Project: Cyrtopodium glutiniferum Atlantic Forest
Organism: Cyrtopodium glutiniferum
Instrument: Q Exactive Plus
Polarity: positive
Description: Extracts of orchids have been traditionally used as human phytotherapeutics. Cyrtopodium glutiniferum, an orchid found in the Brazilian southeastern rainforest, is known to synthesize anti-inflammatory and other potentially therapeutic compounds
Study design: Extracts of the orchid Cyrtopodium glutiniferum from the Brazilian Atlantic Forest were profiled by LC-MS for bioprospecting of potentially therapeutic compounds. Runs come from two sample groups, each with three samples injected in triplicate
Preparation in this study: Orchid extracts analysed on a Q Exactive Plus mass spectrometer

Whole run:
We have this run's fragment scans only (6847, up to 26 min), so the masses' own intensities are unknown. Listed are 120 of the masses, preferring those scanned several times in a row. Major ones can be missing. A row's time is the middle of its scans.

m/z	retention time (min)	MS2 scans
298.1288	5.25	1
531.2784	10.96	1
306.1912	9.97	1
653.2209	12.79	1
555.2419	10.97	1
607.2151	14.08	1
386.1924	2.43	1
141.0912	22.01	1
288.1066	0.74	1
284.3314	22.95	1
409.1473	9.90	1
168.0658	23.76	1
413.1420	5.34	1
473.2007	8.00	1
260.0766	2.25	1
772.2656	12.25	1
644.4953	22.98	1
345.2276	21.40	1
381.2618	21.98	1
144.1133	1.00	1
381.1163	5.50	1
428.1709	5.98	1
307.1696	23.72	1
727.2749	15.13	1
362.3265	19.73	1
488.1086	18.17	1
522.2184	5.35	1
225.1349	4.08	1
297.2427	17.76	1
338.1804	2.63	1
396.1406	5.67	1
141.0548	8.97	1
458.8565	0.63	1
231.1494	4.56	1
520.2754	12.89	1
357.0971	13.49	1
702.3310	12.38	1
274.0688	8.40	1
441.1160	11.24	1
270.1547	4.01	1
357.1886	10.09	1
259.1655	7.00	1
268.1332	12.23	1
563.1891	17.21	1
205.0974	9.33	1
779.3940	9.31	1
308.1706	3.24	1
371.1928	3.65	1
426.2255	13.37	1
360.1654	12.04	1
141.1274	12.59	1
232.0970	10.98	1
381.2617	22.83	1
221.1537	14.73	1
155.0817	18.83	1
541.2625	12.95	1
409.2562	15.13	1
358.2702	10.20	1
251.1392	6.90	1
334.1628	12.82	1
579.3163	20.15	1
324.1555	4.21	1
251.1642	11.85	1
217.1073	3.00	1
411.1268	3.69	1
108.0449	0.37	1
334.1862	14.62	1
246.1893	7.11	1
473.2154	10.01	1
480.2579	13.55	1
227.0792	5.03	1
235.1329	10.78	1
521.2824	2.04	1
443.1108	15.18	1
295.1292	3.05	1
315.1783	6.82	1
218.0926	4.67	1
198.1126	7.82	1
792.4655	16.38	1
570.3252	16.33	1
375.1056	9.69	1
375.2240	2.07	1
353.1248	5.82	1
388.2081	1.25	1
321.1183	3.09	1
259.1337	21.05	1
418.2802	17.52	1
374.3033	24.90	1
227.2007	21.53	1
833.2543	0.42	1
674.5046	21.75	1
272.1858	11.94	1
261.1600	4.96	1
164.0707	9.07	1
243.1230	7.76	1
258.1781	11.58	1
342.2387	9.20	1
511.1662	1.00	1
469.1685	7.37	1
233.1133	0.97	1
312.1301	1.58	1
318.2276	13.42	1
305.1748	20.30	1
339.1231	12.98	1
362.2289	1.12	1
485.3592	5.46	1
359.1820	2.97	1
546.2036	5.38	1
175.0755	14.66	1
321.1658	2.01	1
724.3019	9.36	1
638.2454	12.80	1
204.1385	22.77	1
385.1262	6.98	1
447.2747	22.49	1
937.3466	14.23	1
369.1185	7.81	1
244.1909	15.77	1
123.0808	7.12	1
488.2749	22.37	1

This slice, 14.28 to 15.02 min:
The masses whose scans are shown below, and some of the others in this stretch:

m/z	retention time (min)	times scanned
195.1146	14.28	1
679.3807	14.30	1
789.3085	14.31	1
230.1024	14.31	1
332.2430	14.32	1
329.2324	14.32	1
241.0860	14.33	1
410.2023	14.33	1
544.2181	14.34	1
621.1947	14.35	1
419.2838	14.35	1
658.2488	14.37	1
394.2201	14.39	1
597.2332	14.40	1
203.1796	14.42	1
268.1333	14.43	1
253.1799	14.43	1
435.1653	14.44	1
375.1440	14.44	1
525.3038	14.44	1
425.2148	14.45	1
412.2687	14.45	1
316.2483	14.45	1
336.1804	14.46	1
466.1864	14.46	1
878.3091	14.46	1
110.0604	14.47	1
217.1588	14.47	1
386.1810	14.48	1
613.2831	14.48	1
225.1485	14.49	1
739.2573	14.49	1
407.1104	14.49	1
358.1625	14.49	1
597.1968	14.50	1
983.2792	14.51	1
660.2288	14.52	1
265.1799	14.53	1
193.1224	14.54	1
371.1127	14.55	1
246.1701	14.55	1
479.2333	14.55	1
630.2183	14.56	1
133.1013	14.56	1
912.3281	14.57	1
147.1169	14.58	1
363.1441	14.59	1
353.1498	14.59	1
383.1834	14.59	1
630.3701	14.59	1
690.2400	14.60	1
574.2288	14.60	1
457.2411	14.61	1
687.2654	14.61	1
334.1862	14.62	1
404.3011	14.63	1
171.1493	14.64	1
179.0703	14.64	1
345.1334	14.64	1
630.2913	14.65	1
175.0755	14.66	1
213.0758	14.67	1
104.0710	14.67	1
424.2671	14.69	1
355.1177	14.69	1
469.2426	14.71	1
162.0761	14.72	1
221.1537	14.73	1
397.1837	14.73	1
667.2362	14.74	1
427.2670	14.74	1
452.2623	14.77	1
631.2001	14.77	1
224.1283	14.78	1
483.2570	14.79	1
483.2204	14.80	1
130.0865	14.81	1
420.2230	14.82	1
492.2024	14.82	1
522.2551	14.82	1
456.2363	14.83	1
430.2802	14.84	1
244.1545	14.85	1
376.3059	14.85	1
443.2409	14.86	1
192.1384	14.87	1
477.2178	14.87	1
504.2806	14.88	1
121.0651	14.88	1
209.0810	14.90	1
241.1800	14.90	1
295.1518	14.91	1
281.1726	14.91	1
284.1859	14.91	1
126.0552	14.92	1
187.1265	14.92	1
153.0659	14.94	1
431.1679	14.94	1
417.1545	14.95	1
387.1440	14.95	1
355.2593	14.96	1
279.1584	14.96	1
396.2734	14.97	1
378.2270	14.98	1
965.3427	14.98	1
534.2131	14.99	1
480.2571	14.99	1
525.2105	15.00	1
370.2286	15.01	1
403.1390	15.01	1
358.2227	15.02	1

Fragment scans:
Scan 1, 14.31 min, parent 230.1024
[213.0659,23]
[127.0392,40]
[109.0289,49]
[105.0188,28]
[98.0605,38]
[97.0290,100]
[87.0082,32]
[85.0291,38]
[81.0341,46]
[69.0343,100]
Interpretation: Composition C10H16NO5+; not identified further. (p = 1.00).
Peak formulas, by exact mass:
127.0392: C6H7O3+
109.0289: C6H5O2+
105.0188: C3H5O4+
98.0605: C5H8NO+
97.0290: C5H5O2+
87.0082: C3H3O3+
85.0291: C4H5O2+
81.0341: C5H5O+
69.0343: C4H5O+

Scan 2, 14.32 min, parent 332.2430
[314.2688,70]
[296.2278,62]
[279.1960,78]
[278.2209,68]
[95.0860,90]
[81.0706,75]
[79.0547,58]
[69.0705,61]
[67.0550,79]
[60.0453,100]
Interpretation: Small ions: 95.0860 C7H11+, 81.0706 C6H9+, 79.0547 C6H7+, 69.0705 C5H9+. No formula scored well. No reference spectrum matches.

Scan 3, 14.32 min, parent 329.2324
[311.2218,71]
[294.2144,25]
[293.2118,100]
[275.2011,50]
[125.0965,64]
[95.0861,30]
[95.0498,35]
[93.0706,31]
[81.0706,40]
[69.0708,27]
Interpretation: Composition C18H33O5+; not identified further. (p = 1.00).
Peak formulas, by exact mass:
293.2118: C18H29O3+ loss of 2 H2O
275.2011: C18H27O2+ loss of 3 H2O
125.0965: C8H13O+
95.0861: C7H11+
95.0498: C6H7O+
93.0706: C7H9+
81.0706: C6H9+
69.0708: C5H9+

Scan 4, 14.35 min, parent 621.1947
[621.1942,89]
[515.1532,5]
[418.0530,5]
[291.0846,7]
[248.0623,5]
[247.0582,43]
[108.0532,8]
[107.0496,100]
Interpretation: Tentative composition C31H34NaO12+. (p = 0.61).
Peak formulas, by exact mass:
621.1942: C31H34NaO12+ (precursor)
515.1532: C24H28NaO11+
291.0846: C13H16NaO6+
247.0582: C11H12NaO5+
107.0496: C7H7O+

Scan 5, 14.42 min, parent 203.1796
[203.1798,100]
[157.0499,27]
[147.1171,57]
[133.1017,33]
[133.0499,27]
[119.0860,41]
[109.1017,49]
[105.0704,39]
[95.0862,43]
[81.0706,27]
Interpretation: Composition C15H23+; not identified further. (p = 1.00).
Peak formulas, by exact mass:
203.1798: C15H23+ (precursor)
147.1171: C11H15+ loss of C4H8
133.1017: C10H13+ loss of C5H10
119.0860: C9H11+ loss of C6H12
109.1017: C8H13+ loss of C7H10
105.0704: C8H9+ loss of C7H14
95.0862: C7H11+
81.0706: C6H9+

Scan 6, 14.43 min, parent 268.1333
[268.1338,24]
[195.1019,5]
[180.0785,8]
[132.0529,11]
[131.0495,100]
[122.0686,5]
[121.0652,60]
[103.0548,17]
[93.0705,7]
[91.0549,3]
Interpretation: Composition C17H18NO2+; not identified further. (p = 1.00).
Peak formulas, by exact mass:
268.1338: C17H18NO2+ (precursor)
131.0495: C9H7O+
121.0652: C8H9O+
103.0548: C8H7+
93.0705: C7H9+

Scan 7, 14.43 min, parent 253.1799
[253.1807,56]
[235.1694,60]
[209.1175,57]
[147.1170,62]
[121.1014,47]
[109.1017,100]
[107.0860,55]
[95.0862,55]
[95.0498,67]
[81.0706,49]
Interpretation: Level 4: C15H25O3+.
Peak formulas, by exact mass:
253.1807: C15H25O3+ (precursor)
235.1694: C15H23O2+ loss of H2O
209.1175: C12H17O3+ loss of C3H8
147.1170: C11H15+
121.1014: C9H13+
109.1017: C8H13+
107.0860: C8H11+
95.0862: C7H11+
95.0498: C6H7O+
81.0706: C6H9+

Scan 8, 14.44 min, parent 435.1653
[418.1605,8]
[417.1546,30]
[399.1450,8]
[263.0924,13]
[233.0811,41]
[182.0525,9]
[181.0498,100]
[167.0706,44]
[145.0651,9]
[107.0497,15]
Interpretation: Ion C22H27O9+, likely [M+H]+ of C22H26O9; structure open. (p = 0.97).
Peak formulas, by exact mass:
399.1450: C22H23O7+ loss of 2 H2O
263.0924: C14H15O5+
233.0811: C13H13O4+
181.0498: C9H9O4+
167.0706: C9H11O3+
145.0651: C10H9O+
107.0497: C7H7O+
Possible structures for C22H26O9 [M+H]+ (probability):
Ciwujiatone, COc1cc(C(=O)C2COC(c3cc(OC)c(O)c(OC)c3)C2CO)cc(OC)c1O (0.45)
something else (0.55)

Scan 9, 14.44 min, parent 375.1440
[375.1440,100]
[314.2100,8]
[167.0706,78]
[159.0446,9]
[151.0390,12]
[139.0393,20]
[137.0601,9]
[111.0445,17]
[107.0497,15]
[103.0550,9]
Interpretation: Ion C20H23O7+, likely [M+H]+ of C20H22O7; structure open. (p = 0.83).
Peak formulas, by exact mass:
375.1440: C20H23O7+ (precursor)
167.0706: C9H11O3+
159.0446: C10H7O2+
151.0390: C8H7O3+
139.0393: C7H7O3+
137.0601: C8H9O2+
111.0445: C6H7O2+
107.0497: C7H7O+
103.0550: C8H7+

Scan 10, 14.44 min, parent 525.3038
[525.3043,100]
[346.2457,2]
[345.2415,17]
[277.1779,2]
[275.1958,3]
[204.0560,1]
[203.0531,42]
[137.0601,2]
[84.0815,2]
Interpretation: Ion C26H46NaO9+, likely [M+Na]+ of C26H46O9; structure open. (p = 0.97). Class: Prenol lipids.
Peak formulas, by exact mass:
525.3043: C26H46NaO9+ (precursor)
345.2415: C20H34NaO3+
277.1779: C15H26NaO3+
203.0531: C6H12NaO6+

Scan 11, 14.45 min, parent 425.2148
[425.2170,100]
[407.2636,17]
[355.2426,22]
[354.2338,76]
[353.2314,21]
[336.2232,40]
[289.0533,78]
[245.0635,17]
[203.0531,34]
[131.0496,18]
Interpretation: No formula scored well. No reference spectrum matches.

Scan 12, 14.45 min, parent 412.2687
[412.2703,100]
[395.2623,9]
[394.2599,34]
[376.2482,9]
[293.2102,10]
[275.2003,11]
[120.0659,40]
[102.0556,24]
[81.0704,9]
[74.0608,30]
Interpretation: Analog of FA 14:2;O amide of homoserine; mass difference +70.0419, +C4H6O. That gives C22H37NO6 ([M+H]+). Treat the relationship as a lead only.
Peak formulas, by exact mass:
412.2703: C22H38NO6+ (precursor)
394.2599: C22H36NO5+ loss of H2O
120.0659: C4H10NO3+
102.0556: C4H8NO2+
81.0704: C6H9+
74.0608: C3H8NO+

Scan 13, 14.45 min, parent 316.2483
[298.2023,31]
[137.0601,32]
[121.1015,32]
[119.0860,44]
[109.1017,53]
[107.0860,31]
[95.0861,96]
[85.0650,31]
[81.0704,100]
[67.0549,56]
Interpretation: Composition C17H34NO4+; not identified further. (p = 0.91).
Peak formulas, by exact mass:
137.0601: C8H9O2+
121.1015: C9H13+
119.0860: C9H11+
109.1017: C8H13+
107.0860: C8H11+
95.0861: C7H11+
85.0650: C5H9O+
81.0704: C6H9+
67.0549: C5H7+

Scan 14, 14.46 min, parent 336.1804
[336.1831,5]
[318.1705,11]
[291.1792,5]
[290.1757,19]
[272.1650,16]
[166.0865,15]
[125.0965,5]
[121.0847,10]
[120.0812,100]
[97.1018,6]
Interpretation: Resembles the [M+H]+ spectrum of 3-hydroxynonanoyl phenylalanine (CCCCCCC(O)CC(=O)NC(Cc1ccccc1)C(=O)O, m/z 322.2013); the precursor differs by +O -H2. Likely C18H25NO5, observed as [M+H]+. The formula is firmer than the structure.
Peak formulas, by exact mass:
336.1831: C18H26NO5+ (precursor)
318.1705: C18H24NO4+ loss of H2O
290.1757: C17H24NO3+ loss of CH2O2
272.1650: C17H22NO2+ loss of CH2O2 + H2O
166.0865: C9H12NO2+
125.0965: C8H13O+
120.0812: C8H10N+
97.1018: C7H13+

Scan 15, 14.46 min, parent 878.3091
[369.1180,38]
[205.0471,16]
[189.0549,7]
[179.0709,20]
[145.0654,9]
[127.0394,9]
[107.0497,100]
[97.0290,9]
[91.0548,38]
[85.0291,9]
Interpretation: Small ions: 127.0394 C6H7O3+, 107.0497 C7H7O+, 97.0290 C5H5O2+, 91.0548 C7H7+, 85.0291 C4H5O2+. No formula scored well. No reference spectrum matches.

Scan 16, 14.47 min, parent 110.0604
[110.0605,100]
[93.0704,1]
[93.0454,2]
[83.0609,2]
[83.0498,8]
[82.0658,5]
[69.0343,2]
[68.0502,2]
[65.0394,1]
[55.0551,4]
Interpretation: Composition C6H8NO+; not identified further. (p = 0.95).
Peak formulas, by exact mass:
110.0605: C6H8NO+ (precursor)
83.0498: C5H7O+ loss of HCN
82.0658: C5H8N+ loss of CO
69.0343: C4H5O+ loss of C2H3N
68.0502: C4H6N+ loss of C2H2O
65.0394: C5H5+ loss of CH3NO
55.0551: C4H7+ loss of C2HNO

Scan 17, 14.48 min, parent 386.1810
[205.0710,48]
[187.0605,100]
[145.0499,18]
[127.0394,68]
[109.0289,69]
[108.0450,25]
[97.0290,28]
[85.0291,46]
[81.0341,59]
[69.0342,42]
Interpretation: Composition C18H28NO8+; not identified further. (p = 1.00).
Peak formulas, by exact mass:
205.0710: C8H13O6+
187.0605: C8H11O5+
145.0499: C6H9O4+
127.0394: C6H7O3+
109.0289: C6H5O2+
97.0290: C5H5O2+
85.0291: C4H5O2+
81.0341: C5H5O+
69.0342: C4H5O+

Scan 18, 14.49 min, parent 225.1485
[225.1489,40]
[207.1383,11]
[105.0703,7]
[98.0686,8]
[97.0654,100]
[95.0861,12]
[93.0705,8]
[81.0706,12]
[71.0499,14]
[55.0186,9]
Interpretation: Composition C13H21O3+; not identified further. (p = 1.00).
Peak formulas, by exact mass:
225.1489: C13H21O3+ (precursor)
207.1383: C13H19O2+ loss of H2O
105.0703: C8H9+
97.0654: C6H9O+
95.0861: C7H11+
93.0705: C7H9+
81.0706: C6H9+
71.0499: C4H7O+
55.0186: C3H3O+

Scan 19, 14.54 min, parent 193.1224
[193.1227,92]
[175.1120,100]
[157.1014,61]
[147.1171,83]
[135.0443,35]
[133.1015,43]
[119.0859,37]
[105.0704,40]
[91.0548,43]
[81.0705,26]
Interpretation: Composition C12H17O2+; not identified further. (p = 1.00).
Peak formulas, by exact mass:
193.1227: C12H17O2+ (precursor)
175.1120: C12H15O+ loss of H2O
157.1014: C12H13+ loss of 2 H2O
147.1171: C11H15+ loss of CH2O2
135.0443: C8H7O2+ loss of C4H10
133.1015: C10H13+ loss of C2H4O2
119.0859: C9H11+ loss of C3H6O2
105.0704: C8H9+ loss of C4H8O2
91.0548: C7H7+
81.0705: C6H9+

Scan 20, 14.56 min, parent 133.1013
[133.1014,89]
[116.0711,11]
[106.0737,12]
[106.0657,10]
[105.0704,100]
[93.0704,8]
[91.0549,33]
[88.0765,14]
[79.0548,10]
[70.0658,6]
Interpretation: Composition C10H13+; not identified further. (p = 1.00).
Peak formulas, by exact mass:
133.1014: C10H13+ (precursor)
105.0704: C8H9+ loss of C2H4
93.0704: C7H9+ loss of C3H4
91.0549: C7H7+ loss of C3H6
79.0548: C6H7+ loss of C4H6

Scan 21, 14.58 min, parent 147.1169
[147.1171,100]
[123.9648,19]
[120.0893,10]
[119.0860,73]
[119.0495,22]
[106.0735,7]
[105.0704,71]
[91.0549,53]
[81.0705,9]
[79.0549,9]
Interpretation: Composition C11H15+; not identified further. (p = 1.00).
Peak formulas, by exact mass:
147.1171: C11H15+ (precursor)
119.0860: C9H11+ loss of C2H4
105.0704: C8H9+ loss of C3H6
91.0549: C7H7+ loss of C4H8
81.0705: C6H9+ loss of C5H6
79.0549: C6H7+ loss of C5H8

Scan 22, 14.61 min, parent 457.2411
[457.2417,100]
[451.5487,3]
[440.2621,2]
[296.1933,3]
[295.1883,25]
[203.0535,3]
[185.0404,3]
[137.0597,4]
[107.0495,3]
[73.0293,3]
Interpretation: Tentative composition C21H38NaO9+. This scan alone may not settle the call. (p = 0.72).
Peak formulas, by exact mass:
457.2417: C21H38NaO9+ (precursor)
295.1883: C15H28NaO4+
203.0535: C6H12NaO6+
137.0597: C8H9O2+
107.0495: C7H7O+
73.0293: C3H5O2+

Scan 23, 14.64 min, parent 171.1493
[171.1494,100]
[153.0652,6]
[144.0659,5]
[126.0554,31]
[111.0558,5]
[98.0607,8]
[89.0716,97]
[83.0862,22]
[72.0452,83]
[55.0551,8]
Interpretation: Ion C9H19N2O+, likely [M+H]+ of C9H18N2O; structure open. (p = 0.95).
Peak formulas, by exact mass:
171.1494: C9H19N2O+ (precursor)
98.0607: C5H8NO+ loss of C4H11N
89.0716: C3H9N2O+ loss of C6H10
83.0862: C6H11+ loss of C3H8N2O
72.0452: C3H6NO+ loss of C6H13N
55.0551: C4H7+
Possible structures for C9H18N2O [M+H]+ (probability):
3-Cyclohexyl-1,1-dimethylurea, CN(C)C(=O)NC1CCCCC1 (0.20)
something else (0.80)

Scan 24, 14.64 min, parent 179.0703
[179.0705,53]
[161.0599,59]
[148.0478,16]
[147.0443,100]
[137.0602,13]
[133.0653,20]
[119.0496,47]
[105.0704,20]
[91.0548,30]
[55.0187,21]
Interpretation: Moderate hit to Coniferyl aldehyde, COc1cc(C=CC=O)ccc1O; C10H10O3 as [M+H]+. The formula is firmer than the structure.
Peak formulas, by exact mass:
179.0705: C10H11O3+ (precursor)
161.0599: C10H9O2+ loss of H2O
147.0443: C9H7O2+ loss of CH4O
137.0602: C8H9O2+ loss of C2H2O
133.0653: C9H9O+ loss of CH2O2
119.0496: C8H7O+ loss of C2H4O2
105.0704: C8H9+ loss of C2H2O3
91.0548: C7H7+ loss of C3H4O3
55.0187: C3H3O+

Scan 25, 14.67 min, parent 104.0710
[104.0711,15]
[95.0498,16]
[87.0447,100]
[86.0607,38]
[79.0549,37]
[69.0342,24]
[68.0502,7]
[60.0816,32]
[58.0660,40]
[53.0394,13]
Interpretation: Ion C4H10NO2+, likely [M+H]+ of C4H9NO2; structure open. (p = 0.99).
Peak formulas, by exact mass:
104.0711: C4H10NO2+ (precursor)
87.0447: C4H7O2+ loss of NH3
86.0607: C4H8NO+ loss of H2O
69.0342: C4H5O+ loss of H2O + NH3
68.0502: C4H6N+ loss of 2 H2O
60.0816: C3H10N+ loss of CO2
58.0660: C3H8N+ loss of CH2O2
Possible structures for C4H9NO2 [M+H]+ (probability):
gamma-Aminobutyric acid, NCCCC(=O)O (0.16)
something else (0.84)

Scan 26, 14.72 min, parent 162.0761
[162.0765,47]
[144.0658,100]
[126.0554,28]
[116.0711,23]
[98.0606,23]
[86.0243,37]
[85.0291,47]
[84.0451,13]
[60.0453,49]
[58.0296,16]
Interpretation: Composition C6H12NO4+; not identified further. (p = 1.00).
Peak formulas, by exact mass:
162.0765: C6H12NO4+ (precursor)
144.0658: C6H10NO3+ loss of H2O
126.0554: C6H8NO2+ loss of 2 H2O
116.0711: C5H10NO2+ loss of CH2O2
98.0606: C5H8NO+ loss of CH2O2 + H2O
86.0243: C3H4NO2+ loss of C3H8O2
85.0291: C4H5O2+ loss of C2H7NO2
84.0451: C4H6NO+ loss of C2H6O3
60.0453: C2H6NO+
58.0296: C2H4NO+
Possible structures (probability):
2-amino-3,4,5,6-tetrahydroxyhexanal, NC(C=O)C(O)C(O)C(O)CO as [M+H-H2O]+ (0.11)
Glucosamine, NC1C(O)OC(CO)C(O)C1O as [M+H-H2O]+ (0.05)
3-amino-2,3-dideoxy-scyllo-inosose, NC1CC(=O)C(O)C(O)C1O as [M+H]+ (0.03)
something else (0.81)

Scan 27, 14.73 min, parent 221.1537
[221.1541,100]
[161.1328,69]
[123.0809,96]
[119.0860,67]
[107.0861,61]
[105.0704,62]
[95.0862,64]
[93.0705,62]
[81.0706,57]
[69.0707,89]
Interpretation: Composition C14H21O2+; not identified further. (p = 0.99).
Peak formulas, by exact mass:
221.1541: C14H21O2+ (precursor)
161.1328: C12H17+ loss of C2H4O2
123.0809: C8H11O+ loss of C6H10O
119.0860: C9H11+
107.0861: C8H11+
105.0704: C8H9+
95.0862: C7H11+
93.0705: C7H9+
81.0706: C6H9+
69.0707: C5H9+

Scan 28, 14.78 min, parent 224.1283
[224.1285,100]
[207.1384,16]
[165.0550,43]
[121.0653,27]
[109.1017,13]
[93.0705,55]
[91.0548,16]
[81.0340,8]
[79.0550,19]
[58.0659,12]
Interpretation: Composition C12H18NO3+; not identified further. (p = 1.00).
Peak formulas, by exact mass:
224.1285: C12H18NO3+ (precursor)
165.0550: C9H9O3+ loss of C3H9N
121.0653: C8H9O+
109.1017: C8H13+
93.0705: C7H9+
91.0548: C7H7+
81.0340: C5H5O+
79.0550: C6H7+
58.0659: C3H8N+
Possible structures for C12H18NO3 [M]+ (probability):
tyrosine betaine, C[N+](C)(C)C(Cc1ccc(O)cc1)C(=O)O (0.10)
C[N+](C)(C)CC(OC(=O)O)c1ccccc1 (in silico) (0.05)
something else (0.85)

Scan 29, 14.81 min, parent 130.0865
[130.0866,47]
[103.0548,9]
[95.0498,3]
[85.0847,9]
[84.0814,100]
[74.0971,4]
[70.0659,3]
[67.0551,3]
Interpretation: Ion C6H12NO2+, likely [M+H]+ of C6H11NO2; structure open. (p = 0.91).
Peak formulas, by exact mass:
130.0866: C6H12NO2+ (precursor)
84.0814: C5H10N+ loss of CH2O2
74.0971: C4H12N+ loss of C2O2

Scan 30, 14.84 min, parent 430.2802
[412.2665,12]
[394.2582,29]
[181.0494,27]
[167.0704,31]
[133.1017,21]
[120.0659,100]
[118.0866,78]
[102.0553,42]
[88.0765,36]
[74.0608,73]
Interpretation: Ion C22H40NO7+, likely [M+H]+ of C22H39NO7; structure open. (p = 0.92).
Peak formulas, by exact mass:
181.0494: C9H9O4+
167.0704: C9H11O3+
133.1017: C10H13+
120.0659: C4H10NO3+
118.0866: C5H12NO2+
102.0553: C4H8NO2+
88.0765: C4H10NO+
74.0608: C3H8NO+

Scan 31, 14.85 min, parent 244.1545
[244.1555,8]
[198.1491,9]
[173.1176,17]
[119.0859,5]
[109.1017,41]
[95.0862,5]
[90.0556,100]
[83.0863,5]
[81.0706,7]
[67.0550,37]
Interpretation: Composition C12H22NO4+; not identified further. (p = 1.00). Class: Carboxylic acids and derivatives.
Peak formulas, by exact mass:
244.1555: C12H22NO4+ (precursor)
198.1491: C11H20NO2+ loss of CH2O2
173.1176: C9H17O3+ loss of C3H5NO
119.0859: C9H11+
109.1017: C8H13+
95.0862: C7H11+
90.0556: C3H8NO2+
83.0863: C6H11+
81.0706: C6H9+
67.0550: C5H7+

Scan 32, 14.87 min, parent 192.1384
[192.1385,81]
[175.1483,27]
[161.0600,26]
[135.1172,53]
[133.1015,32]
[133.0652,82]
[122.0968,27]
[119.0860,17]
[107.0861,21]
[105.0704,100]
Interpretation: Composition C12H18NO+; not identified further. (p = 0.99).
Peak formulas, by exact mass:
192.1385: C12H18NO+ (precursor)
135.1172: C10H15+ loss of C2H3NO
133.1015: C10H13+ loss of C2H5NO
133.0652: C9H9O+ loss of C3H9N
122.0968: C8H12N+ loss of C4H6O
119.0860: C9H11+ loss of C3H7NO
107.0861: C8H11+ loss of C4H7NO
105.0704: C8H9+ loss of C4H9NO

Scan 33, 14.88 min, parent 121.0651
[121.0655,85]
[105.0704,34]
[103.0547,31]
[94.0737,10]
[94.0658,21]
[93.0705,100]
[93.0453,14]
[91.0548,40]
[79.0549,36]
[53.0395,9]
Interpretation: Composition C8H9O+; not identified further. (p = 1.00).
Peak formulas, by exact mass:
121.0655: C8H9O+ (precursor)
103.0547: C8H7+ loss of H2O
93.0705: C7H9+ loss of CO
91.0548: C7H7+ loss of CH2O
79.0549: C6H7+ loss of C2H2O
53.0395: C4H5+ loss of C4H4O

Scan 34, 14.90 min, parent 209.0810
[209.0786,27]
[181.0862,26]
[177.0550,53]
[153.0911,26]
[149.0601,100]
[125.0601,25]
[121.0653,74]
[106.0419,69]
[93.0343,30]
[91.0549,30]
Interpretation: Composition C11H13O4+; not identified further. (p = 1.00).
Peak formulas, by exact mass:
181.0862: C10H13O3+ loss of CO
177.0550: C10H9O3+ loss of CH4O
153.0911: C9H13O2+ loss of C2O2
149.0601: C9H9O2+ loss of C2H4O2
125.0601: C7H9O2+ loss of C4H4O2
121.0653: C8H9O+ loss of C3H4O3
106.0419: C7H6O+•
93.0343: C6H5O+
91.0549: C7H7+

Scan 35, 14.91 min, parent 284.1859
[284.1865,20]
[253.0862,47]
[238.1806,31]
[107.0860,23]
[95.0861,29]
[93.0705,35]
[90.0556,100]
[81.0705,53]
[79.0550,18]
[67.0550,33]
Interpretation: Composition C15H26NO4+; not identified further. (p = 1.00).
Peak formulas, by exact mass:
284.1865: C15H26NO4+ (precursor)
238.1806: C14H24NO2+ loss of CH2O2
107.0860: C8H11+
95.0861: C7H11+
93.0705: C7H9+
90.0556: C3H8NO2+
81.0705: C6H9+
79.0550: C6H7+
67.0550: C5H7+

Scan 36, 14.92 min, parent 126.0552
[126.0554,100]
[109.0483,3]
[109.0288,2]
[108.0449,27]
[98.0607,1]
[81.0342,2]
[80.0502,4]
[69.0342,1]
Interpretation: Composition C6H8NO2+; not identified further. (p = 1.00).
Peak formulas, by exact mass:
126.0554: C6H8NO2+ (precursor)
109.0288: C6H5O2+ loss of NH3
108.0449: C6H6NO+ loss of H2O
81.0342: C5H5O+ loss of CH3NO
80.0502: C5H6N+ loss of CH2O2

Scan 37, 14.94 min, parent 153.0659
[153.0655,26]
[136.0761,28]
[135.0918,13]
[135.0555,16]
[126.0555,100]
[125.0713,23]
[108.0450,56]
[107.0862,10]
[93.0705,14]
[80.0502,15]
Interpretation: Composition C7H9N2O2+; not identified further. (p = 0.99).
Peak formulas, by exact mass:
153.0655: C7H9N2O2+ (precursor)
135.0555: C7H7N2O+ loss of H2O
126.0555: C6H8NO2+ loss of HCN
125.0713: C6H9N2O+ loss of CO
108.0450: C6H6NO+ loss of CH3NO
80.0502: C5H6N+ loss of C2H3NO2

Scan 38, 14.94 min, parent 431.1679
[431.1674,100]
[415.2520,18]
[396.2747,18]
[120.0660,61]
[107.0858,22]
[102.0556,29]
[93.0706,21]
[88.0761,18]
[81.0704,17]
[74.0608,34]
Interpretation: Small ions: 120.0660 C4H10NO3+, 107.0858 C8H11+, 102.0556 C4H8NO2+, 93.0706 C7H9+, 88.0761 C4H10NO+, 81.0704 C6H9+. No formula scored well. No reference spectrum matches.

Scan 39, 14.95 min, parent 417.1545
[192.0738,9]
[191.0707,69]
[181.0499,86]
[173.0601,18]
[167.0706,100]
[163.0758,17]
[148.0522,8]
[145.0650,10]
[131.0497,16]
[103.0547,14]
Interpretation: Composition C22H25O8+; not identified further. (p = 1.00).
Peak formulas, by exact mass:
191.0707: C11H11O3+
181.0499: C9H9O4+
173.0601: C11H9O2+
167.0706: C9H11O3+
163.0758: C10H11O2+
145.0650: C10H9O+
131.0497: C9H7O+
103.0547: C8H7+

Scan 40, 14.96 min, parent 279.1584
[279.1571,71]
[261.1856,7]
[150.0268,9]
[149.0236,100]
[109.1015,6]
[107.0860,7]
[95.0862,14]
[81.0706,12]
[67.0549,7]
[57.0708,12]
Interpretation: Formula C16H22O4, ion [M+H]+. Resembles Dibutyl phthalate (CCCCOC(=O)c1ccccc1C(=O)OCCCC) but not peak for peak; possibly an isomer.
Peak formulas, by exact mass:
279.1571: C16H23O4+ (precursor)
149.0236: C8H5O3+
109.1015: C8H13+
95.0862: C7H11+
81.0706: C6H9+
67.0549: C5H7+
57.0708: C4H9+

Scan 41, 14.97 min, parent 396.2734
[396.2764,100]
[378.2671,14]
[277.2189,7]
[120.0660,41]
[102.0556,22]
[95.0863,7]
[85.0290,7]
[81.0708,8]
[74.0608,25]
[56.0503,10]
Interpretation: Composition C22H38NO5+; not identified further. (p = 1.00).
Peak formulas, by exact mass:
396.2764: C22H38NO5+ (precursor)
120.0660: C4H10NO3+
102.0556: C4H8NO2+
95.0863: C7H11+
85.0290: C4H5O2+
81.0708: C6H9+
74.0608: C3H8NO+
56.0503: C3H6N+

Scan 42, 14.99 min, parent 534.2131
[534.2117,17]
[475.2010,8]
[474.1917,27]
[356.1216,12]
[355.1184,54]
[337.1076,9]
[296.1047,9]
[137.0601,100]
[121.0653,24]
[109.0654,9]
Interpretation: Composition C30H32NO8+; not identified further. (p = 0.98).
Peak formulas, by exact mass:
534.2117: C30H32NO8+ (precursor)
355.1184: C20H19O6+
337.1076: C20H17O5+
137.0601: C8H9O2+
121.0653: C8H9O+
109.0654: C7H9O+

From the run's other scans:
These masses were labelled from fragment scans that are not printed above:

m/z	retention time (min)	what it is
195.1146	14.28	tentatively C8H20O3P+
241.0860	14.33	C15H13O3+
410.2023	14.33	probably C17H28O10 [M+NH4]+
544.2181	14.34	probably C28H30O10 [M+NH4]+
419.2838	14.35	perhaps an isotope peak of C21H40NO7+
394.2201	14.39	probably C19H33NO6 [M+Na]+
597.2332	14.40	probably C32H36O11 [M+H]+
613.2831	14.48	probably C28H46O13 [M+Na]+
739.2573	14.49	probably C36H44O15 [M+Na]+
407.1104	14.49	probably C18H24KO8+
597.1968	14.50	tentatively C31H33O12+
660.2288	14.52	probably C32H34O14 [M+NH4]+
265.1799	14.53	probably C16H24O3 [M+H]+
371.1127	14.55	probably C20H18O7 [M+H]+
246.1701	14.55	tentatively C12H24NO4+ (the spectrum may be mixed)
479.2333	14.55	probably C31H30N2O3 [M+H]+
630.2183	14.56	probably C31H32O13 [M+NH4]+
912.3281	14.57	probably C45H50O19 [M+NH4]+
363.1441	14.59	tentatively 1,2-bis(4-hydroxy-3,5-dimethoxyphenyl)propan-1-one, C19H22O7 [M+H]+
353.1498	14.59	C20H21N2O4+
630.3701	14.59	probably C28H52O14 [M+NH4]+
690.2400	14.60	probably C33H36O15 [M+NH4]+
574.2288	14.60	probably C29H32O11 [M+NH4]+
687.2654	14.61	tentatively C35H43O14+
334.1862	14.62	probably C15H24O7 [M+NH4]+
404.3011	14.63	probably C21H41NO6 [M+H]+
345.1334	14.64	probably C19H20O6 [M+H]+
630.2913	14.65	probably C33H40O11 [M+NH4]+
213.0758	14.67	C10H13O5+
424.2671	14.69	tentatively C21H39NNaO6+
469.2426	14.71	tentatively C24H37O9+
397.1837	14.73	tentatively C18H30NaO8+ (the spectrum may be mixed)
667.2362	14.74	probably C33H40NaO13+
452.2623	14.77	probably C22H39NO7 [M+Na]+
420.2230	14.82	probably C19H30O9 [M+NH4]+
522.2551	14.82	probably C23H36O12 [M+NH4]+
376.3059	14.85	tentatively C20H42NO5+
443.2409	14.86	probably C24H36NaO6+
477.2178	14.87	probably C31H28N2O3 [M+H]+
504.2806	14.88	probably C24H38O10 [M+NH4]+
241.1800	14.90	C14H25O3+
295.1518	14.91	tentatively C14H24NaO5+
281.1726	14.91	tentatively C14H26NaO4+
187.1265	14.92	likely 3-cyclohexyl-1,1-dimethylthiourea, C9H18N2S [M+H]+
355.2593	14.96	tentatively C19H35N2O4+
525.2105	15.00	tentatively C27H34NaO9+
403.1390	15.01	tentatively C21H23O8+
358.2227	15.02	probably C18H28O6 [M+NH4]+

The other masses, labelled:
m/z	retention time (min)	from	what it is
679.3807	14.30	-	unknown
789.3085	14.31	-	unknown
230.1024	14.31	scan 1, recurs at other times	C10H16NO5+ (perhaps background, or a peak's tail)
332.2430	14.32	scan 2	unknown
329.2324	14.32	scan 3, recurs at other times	C18H33O5+ (perhaps background, or a peak's tail)
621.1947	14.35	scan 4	tentatively C31H34NaO12+
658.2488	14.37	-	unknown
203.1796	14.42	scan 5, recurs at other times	C15H23+ (perhaps background, or a peak's tail)
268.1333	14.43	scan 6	C17H18NO2+
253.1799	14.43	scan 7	C15H25O3+
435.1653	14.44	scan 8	probably C22H26O9 [M+H]+
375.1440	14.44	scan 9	probably C20H22O7 [M+H]+
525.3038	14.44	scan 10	probably C26H46O9 [M+Na]+
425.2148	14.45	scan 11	unknown
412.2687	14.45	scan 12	probably C22H37NO6 [M+H]+
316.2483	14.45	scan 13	C17H34NO4+
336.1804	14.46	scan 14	probably C18H25NO5 [M+H]+
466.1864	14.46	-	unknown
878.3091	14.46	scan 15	unknown
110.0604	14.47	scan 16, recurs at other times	C6H8NO+ (perhaps background, or a peak's tail)
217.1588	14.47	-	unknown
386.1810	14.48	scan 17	C18H28NO8+
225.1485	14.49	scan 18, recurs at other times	C13H21O3+ (perhaps background, or a peak's tail)
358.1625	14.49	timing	probably [M+Na]+ of the molecule that gives 336.1804 (C18H25NO5)
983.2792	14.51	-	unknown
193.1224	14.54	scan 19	C12H17O2+
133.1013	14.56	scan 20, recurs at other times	C10H13+ (perhaps background, or a peak's tail)
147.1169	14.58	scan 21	C11H15+
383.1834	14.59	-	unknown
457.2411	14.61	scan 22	tentatively C21H38NaO9+
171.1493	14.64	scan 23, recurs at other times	probably C9H18N2O [M+H]+ (perhaps background, or a peak's tail)
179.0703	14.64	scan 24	tentatively Coniferyl aldehyde or an isomer, C10H10O3 [M+H]+
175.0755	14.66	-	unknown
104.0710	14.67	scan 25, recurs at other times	probably C4H9NO2 [M+H]+ (perhaps background, or a peak's tail)
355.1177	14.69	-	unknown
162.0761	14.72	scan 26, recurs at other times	C6H12NO4+ (perhaps background, or a peak's tail)
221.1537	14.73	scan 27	C14H21O2+
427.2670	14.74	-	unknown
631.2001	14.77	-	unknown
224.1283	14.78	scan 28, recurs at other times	C12H18NO3+ (perhaps background, or a peak's tail)
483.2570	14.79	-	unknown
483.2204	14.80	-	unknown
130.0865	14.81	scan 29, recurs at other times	probably C6H11NO2 [M+H]+ (perhaps background, or a peak's tail)
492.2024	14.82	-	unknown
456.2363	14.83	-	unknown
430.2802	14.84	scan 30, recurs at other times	probably C22H39NO7 [M+H]+ (perhaps background, or a peak's tail)
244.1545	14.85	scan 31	C12H22NO4+
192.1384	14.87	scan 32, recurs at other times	C12H18NO+ (perhaps background, or a peak's tail)
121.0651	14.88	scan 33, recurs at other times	C8H9O+ (perhaps background, or a peak's tail)
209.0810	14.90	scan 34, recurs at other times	C11H13O4+ (perhaps background, or a peak's tail)
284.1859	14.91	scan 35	C15H26NO4+
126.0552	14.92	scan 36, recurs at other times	C6H8NO2+ (perhaps background, or a peak's tail)
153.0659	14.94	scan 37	C7H9N2O2+
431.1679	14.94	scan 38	unknown
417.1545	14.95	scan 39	C22H25O8+
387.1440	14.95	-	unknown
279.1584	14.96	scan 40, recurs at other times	tentatively Dibutyl phthalate or an isomer, C16H22O4 [M+H]+, usually a lab contaminant (perhaps background, or a peak's tail)
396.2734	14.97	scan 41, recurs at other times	C22H38NO5+ (perhaps background, or a peak's tail)
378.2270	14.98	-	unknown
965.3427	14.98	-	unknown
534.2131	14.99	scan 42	C30H32NO8+
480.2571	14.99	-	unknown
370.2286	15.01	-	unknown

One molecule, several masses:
- At 14.46 min, 2 masses probably come from one molecule, C18H25NO5: 336.1804 [M+H]+ and 358.1625 [M+Na]+.